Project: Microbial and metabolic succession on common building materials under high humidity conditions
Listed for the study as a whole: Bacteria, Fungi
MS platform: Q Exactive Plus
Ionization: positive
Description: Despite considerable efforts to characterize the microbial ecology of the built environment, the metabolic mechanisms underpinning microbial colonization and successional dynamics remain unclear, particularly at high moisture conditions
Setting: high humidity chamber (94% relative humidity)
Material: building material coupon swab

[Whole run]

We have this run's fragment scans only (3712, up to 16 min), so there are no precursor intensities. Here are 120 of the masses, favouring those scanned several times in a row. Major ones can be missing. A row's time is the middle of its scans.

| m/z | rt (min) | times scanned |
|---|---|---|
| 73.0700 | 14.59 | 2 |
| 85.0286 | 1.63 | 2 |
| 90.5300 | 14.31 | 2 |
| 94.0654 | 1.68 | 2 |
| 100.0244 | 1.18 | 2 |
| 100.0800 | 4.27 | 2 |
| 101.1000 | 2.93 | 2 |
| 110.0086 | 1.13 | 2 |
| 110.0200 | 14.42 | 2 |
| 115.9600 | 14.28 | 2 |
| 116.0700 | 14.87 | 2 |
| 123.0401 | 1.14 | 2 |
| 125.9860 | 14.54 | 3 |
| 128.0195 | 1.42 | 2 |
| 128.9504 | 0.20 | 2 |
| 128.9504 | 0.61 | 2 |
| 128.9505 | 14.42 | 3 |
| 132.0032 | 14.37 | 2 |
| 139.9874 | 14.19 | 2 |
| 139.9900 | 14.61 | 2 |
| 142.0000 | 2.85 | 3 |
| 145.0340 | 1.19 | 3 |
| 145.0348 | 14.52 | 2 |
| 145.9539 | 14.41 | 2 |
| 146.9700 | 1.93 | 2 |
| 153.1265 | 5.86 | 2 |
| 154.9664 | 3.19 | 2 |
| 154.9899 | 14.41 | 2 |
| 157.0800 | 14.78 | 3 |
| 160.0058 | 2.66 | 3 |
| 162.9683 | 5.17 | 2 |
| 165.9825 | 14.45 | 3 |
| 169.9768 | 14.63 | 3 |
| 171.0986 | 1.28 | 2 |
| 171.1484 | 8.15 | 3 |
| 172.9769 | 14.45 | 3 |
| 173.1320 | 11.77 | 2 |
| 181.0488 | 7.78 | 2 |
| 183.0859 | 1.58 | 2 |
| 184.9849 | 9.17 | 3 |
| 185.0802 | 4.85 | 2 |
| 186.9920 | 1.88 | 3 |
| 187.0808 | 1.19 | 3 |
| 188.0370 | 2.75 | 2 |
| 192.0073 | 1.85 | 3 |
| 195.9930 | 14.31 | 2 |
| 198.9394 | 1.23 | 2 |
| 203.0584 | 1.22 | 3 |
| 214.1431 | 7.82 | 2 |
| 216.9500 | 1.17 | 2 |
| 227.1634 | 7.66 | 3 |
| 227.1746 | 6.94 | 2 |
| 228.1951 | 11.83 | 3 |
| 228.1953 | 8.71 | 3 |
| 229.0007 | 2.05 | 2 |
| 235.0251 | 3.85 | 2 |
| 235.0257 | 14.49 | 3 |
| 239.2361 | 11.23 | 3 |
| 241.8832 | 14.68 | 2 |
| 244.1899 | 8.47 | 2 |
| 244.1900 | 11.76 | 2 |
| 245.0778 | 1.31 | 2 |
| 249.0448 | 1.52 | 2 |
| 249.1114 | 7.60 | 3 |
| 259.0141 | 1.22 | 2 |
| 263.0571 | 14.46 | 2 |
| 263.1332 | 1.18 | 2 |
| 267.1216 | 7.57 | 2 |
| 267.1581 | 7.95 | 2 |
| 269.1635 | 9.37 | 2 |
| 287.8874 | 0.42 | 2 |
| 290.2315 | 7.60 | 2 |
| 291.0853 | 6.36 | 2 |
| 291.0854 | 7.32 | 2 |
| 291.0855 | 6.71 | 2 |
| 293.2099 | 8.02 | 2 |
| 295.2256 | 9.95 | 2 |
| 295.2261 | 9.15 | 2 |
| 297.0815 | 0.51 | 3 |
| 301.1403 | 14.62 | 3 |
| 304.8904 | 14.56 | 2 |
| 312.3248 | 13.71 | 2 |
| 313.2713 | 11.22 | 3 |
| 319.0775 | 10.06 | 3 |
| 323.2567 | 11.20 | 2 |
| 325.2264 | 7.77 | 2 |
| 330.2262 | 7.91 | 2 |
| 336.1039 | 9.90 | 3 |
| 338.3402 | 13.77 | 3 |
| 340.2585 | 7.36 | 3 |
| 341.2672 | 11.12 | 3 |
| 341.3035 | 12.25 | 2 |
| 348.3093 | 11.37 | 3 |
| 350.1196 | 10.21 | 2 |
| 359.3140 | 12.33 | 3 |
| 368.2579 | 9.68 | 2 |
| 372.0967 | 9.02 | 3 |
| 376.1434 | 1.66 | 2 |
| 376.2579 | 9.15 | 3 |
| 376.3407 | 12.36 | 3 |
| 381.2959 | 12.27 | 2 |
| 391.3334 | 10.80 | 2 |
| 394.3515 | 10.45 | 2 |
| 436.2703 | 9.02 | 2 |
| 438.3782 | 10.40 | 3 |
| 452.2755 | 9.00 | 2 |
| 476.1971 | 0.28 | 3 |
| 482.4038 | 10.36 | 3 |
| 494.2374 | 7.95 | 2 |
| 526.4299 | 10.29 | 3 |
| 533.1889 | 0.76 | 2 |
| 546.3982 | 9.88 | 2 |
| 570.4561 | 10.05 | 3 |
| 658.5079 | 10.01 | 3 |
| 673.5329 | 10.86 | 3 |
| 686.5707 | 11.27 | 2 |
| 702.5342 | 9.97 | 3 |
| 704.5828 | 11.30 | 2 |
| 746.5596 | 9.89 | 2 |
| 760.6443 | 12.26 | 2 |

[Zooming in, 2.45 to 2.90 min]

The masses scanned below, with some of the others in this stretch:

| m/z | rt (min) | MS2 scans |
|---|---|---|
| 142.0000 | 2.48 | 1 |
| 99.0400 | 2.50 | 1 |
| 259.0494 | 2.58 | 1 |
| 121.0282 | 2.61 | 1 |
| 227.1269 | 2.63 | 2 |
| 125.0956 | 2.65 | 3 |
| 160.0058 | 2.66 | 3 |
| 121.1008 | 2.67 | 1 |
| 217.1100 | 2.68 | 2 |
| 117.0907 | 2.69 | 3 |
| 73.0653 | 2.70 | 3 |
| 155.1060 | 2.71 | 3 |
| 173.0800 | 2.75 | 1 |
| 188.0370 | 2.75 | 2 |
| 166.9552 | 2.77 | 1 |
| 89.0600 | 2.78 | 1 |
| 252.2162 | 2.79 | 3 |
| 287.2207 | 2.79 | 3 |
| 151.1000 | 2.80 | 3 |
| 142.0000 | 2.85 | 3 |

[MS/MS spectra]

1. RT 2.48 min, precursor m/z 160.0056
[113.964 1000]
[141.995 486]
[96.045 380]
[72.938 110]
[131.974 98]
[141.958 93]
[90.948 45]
C5H6NO3S+; most likely C5H5NO3S as [M+H]+. No structure assigned.
Assigned peaks:
  m/z 96.045 C5H6NO+ (O2S lost)
  m/z 113.964 C3NO2S+ (C2H6O lost)
  m/z 131.974 C3H2NO3S+ (C2H4 lost)
  m/z 141.995 C5H4NO2S+ (H2O lost)
Structure candidates for C5H5NO3S [M+H]+, most likely first:
  pyridine-2-sulfonic acid, O=S(=O)(O)c1ccccn1, p=34%
  something else, p=66%

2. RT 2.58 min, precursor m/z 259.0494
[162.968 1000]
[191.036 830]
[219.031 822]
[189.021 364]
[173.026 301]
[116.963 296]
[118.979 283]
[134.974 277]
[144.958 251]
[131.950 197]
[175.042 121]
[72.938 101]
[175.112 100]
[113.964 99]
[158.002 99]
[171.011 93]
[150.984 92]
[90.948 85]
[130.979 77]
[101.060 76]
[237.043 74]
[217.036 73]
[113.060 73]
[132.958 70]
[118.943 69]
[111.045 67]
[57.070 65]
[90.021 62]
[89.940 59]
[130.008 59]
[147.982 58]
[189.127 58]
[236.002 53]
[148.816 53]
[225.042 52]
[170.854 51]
Likely iron adduct ion: FeC9H17NO4+.

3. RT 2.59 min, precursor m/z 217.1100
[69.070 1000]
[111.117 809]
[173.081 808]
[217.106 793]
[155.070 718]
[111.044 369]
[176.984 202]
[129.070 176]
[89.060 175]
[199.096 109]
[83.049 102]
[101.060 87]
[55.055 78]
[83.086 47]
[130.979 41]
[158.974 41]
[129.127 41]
Fragments with one fitting formula: 111.117 C8H15+, 83.049 C5H7O+, 69.070 C5H9+, 55.055 C4H7+. No confident formula. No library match.

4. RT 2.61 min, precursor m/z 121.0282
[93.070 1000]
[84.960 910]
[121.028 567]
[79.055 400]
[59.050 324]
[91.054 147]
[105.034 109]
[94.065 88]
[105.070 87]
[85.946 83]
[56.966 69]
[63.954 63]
Ion formula probably C7H5O2+. A better scan would help confirm this. Much of the strong signal is not assigned to this ion.

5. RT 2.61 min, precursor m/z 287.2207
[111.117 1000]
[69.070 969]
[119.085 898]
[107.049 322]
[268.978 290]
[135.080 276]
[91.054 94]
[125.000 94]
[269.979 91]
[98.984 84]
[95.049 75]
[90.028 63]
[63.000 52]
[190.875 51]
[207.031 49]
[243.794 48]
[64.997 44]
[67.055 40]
[M+H]+ of C16H30O4, probably 2,2,4-Trimethyl-1,3-pentadienol diisobutyrate, CC(C)C(=O)OCC(C)(C)C(OC(=O)C(C)C)C(C)C.
Assigned peaks:
  m/z 67.055 C5H7+
  m/z 69.070 C5H9+
  m/z 91.054 C7H7+
  m/z 95.049 C6H7O+
  m/z 107.049 C7H7O+
  m/z 111.117 C8H15+ (C8H16O4 lost)
  m/z 119.085 C9H11+
  m/z 135.080 C9H11O+
Structure candidates for C16H30O4 [M+H]+, most likely first:
  2,2,4-Trimethyl-1,3-pentadienol diisobutyrate, CC(C)C(=O)OCC(C)(C)C(OC(=O)C(C)C)C(C)C, p=79%
  something else, p=21%

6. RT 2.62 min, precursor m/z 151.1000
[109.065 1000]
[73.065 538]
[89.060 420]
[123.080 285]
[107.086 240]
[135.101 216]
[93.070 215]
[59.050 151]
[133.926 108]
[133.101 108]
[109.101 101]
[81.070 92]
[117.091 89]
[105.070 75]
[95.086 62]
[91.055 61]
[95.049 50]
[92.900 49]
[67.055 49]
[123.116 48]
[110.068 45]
Fragments with one fitting formula: 109.101 C8H13+, 107.086 C8H11+, 105.070 C8H9+, 95.086 C7H11+, 95.049 C6H7O+, 93.070 C7H9+, 91.055 C7H7+, 81.070 C6H9+. No confident formula. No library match.

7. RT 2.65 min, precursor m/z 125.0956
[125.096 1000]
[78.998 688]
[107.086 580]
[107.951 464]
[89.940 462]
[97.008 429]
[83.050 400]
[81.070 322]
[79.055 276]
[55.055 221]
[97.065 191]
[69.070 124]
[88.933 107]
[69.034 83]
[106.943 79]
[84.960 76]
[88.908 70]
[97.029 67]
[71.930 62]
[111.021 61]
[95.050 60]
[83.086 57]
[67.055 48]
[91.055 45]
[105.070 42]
Ion formula C8H13O+; adduct and structure open. A better scan would help confirm this.

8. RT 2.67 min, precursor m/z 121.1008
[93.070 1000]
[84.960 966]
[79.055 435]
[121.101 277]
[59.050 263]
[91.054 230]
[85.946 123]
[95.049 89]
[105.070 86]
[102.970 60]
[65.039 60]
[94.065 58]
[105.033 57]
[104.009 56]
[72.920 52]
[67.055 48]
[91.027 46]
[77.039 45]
Ion formula C9H13+; adduct and structure open. A better scan would help confirm this.
Assigned peaks:
  m/z 65.039 C5H5+ (C4H8 lost)
  m/z 67.055 C5H7+ (C4H6 lost)
  m/z 77.039 C6H5+ (C3H8 lost)
  m/z 79.055 C6H7+ (C3H6 lost)
  m/z 91.054 C7H7+ (C2H6 lost)
  m/z 93.070 C7H9+ (C2H4 lost)
  m/z 105.070 C8H9+ (CH4 lost)
  m/z 121.101 C9H13+ (precursor)

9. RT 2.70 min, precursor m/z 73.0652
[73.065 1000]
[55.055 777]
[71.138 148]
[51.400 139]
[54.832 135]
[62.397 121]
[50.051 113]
Ion formula C4H9O+; adduct and structure open.
Assigned peaks:
  m/z 55.055 C4H7+ (H2O lost)
  m/z 73.065 C4H9O+ (precursor)
Structure candidates for C4H8O [M+H]+, most likely first:
  2-methylpropanal, CC(C)C=O, p=14%
  Butanone, CCC(C)=O, p=7%
  Butanal, CCCC=O, p=4%
  something else, p=75%

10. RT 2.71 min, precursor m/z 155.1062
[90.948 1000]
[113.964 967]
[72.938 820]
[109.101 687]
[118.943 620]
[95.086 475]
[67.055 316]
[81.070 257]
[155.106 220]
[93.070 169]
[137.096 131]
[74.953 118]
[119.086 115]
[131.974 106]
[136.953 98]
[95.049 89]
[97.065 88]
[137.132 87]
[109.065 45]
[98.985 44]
C9H15O2+; most likely C9H14O2 as [M+H]+. No structure assigned. Much of the strong signal is not assigned to this ion.

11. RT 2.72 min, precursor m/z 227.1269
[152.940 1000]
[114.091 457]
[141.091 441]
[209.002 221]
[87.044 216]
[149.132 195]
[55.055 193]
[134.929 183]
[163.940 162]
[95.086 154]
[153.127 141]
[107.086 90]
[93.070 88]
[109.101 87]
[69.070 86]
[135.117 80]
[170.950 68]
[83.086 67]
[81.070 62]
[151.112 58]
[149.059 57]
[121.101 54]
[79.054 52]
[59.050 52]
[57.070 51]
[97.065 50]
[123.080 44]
C12H19O4+; most likely C12H18O4 as [M+H]+. No structure assigned. Much of the strong signal is not assigned to this ion.

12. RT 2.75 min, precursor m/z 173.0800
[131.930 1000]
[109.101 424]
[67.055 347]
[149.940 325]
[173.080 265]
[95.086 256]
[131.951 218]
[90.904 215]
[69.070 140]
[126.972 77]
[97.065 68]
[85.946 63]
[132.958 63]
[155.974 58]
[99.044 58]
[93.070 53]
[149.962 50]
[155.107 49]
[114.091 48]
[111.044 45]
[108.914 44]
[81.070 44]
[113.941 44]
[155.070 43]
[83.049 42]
Ion formula probably C8H13O4+.

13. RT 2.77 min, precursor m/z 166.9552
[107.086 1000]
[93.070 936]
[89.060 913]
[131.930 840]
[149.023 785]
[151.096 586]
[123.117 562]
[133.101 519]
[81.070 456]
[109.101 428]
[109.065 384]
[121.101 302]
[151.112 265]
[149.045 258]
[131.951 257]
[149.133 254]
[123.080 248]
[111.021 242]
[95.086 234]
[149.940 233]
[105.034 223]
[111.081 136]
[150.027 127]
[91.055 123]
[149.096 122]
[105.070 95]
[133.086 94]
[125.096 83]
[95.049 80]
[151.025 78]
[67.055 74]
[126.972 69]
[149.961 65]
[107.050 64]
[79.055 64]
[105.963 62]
No confident formula. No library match.

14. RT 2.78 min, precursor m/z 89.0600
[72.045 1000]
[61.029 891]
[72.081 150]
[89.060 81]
Ion formula C4H9O2+; adduct and structure open. A better scan would help confirm this. Much of the strong signal is not assigned to this ion.

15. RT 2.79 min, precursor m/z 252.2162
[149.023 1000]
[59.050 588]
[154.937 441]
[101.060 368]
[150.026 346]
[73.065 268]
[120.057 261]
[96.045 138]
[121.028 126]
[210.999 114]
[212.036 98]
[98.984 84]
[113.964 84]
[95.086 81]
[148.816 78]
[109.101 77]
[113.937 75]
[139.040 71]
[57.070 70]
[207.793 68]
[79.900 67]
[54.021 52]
No confident formula. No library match.

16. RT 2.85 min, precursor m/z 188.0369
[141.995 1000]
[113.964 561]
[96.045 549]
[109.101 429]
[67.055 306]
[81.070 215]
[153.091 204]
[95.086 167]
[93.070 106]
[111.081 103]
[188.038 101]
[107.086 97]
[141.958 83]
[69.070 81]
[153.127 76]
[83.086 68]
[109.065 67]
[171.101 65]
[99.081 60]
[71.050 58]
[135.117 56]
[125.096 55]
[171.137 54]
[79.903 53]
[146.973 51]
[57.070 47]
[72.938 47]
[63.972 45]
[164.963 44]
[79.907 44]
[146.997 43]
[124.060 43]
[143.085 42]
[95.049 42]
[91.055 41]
Ion formula probably C7H10NO3S+.
Assigned peaks:
  m/z 57.070 C4H9+ (C3HNO3S lost)
  m/z 67.055 C5H7+ (C2H3NO3S lost)
  m/z 69.070 C5H9+ (C2HNO3S lost)
  m/z 71.050 C4H7O+ (C3H3NO2S lost)
  m/z 81.070 C6H9+ (CHNO3S lost)
  m/z 91.055 C7H7+ (H3NO3S lost)
  m/z 93.070 C7H9+ (HNO3S lost)
  m/z 95.049 C6H7O+ (CH3NO2S lost)
  m/z 96.045 C5H6NO+ (C2H4O2S lost)
  m/z 109.065 C7H9O+ (HNO2S lost)
  m/z 113.964 C3NO2S+ (C4H10O lost)
  m/z 141.995 C5H4NO2S+ (C2H6O lost)
  m/z 188.038 C7H10NO3S+ (precursor)

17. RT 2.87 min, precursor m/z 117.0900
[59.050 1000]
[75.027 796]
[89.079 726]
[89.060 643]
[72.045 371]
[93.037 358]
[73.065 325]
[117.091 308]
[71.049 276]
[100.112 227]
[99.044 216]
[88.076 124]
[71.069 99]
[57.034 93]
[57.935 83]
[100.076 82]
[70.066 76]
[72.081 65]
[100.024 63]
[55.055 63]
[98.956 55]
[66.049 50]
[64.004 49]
Ion formula C6H13O2+; adduct and structure open. Much of the strong signal is not assigned to this ion.

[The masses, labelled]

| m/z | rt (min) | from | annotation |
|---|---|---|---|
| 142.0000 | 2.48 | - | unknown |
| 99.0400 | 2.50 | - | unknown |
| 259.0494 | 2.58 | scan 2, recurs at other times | probably an iron adduct ion (perhaps background, or a peak's tail) |
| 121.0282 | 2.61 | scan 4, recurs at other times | tentatively C7H5O2+ (the spectrum may be mixed) (perhaps background, or a peak's tail) |
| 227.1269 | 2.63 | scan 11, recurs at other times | probably C12H18O4 [M+H]+ (the spectrum may be mixed) (perhaps background, or a peak's tail) |
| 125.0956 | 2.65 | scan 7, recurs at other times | probably C8H13O+ (perhaps background, or a peak's tail) |
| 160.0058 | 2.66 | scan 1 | probably C5H5NO3S [M+H]+ |
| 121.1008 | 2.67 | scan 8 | probably C9H13+ |
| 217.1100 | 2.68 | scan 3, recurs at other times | unknown (perhaps background, or a peak's tail) |
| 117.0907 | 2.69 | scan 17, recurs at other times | probably C6H13O2+ (the spectrum may be mixed) (perhaps background, or a peak's tail) |
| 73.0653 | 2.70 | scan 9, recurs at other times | C4H9O+ (perhaps background, or a peak's tail) |
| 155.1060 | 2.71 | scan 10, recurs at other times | probably C9H14O2 [M+H]+ (the spectrum may be mixed) (perhaps background, or a peak's tail) |
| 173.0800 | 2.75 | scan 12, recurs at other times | tentatively C8H13O4+ (perhaps background, or a peak's tail) |
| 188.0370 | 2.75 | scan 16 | tentatively C7H10NO3S+ |
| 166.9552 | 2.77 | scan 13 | unknown |
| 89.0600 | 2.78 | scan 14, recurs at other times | probably C4H9O2+ (the spectrum may be mixed) (perhaps background, or a peak's tail) |
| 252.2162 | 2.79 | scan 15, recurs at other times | unknown (perhaps background, or a peak's tail) |
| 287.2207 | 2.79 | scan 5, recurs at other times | likely 2,2,4-Trimethyl-1,3-pentadienol diisobutyrate, C16H30O4 [M+H]+, usually a lab contaminant (perhaps background, or a peak's tail) |
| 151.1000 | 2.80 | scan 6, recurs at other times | unknown (perhaps background, or a peak's tail) |
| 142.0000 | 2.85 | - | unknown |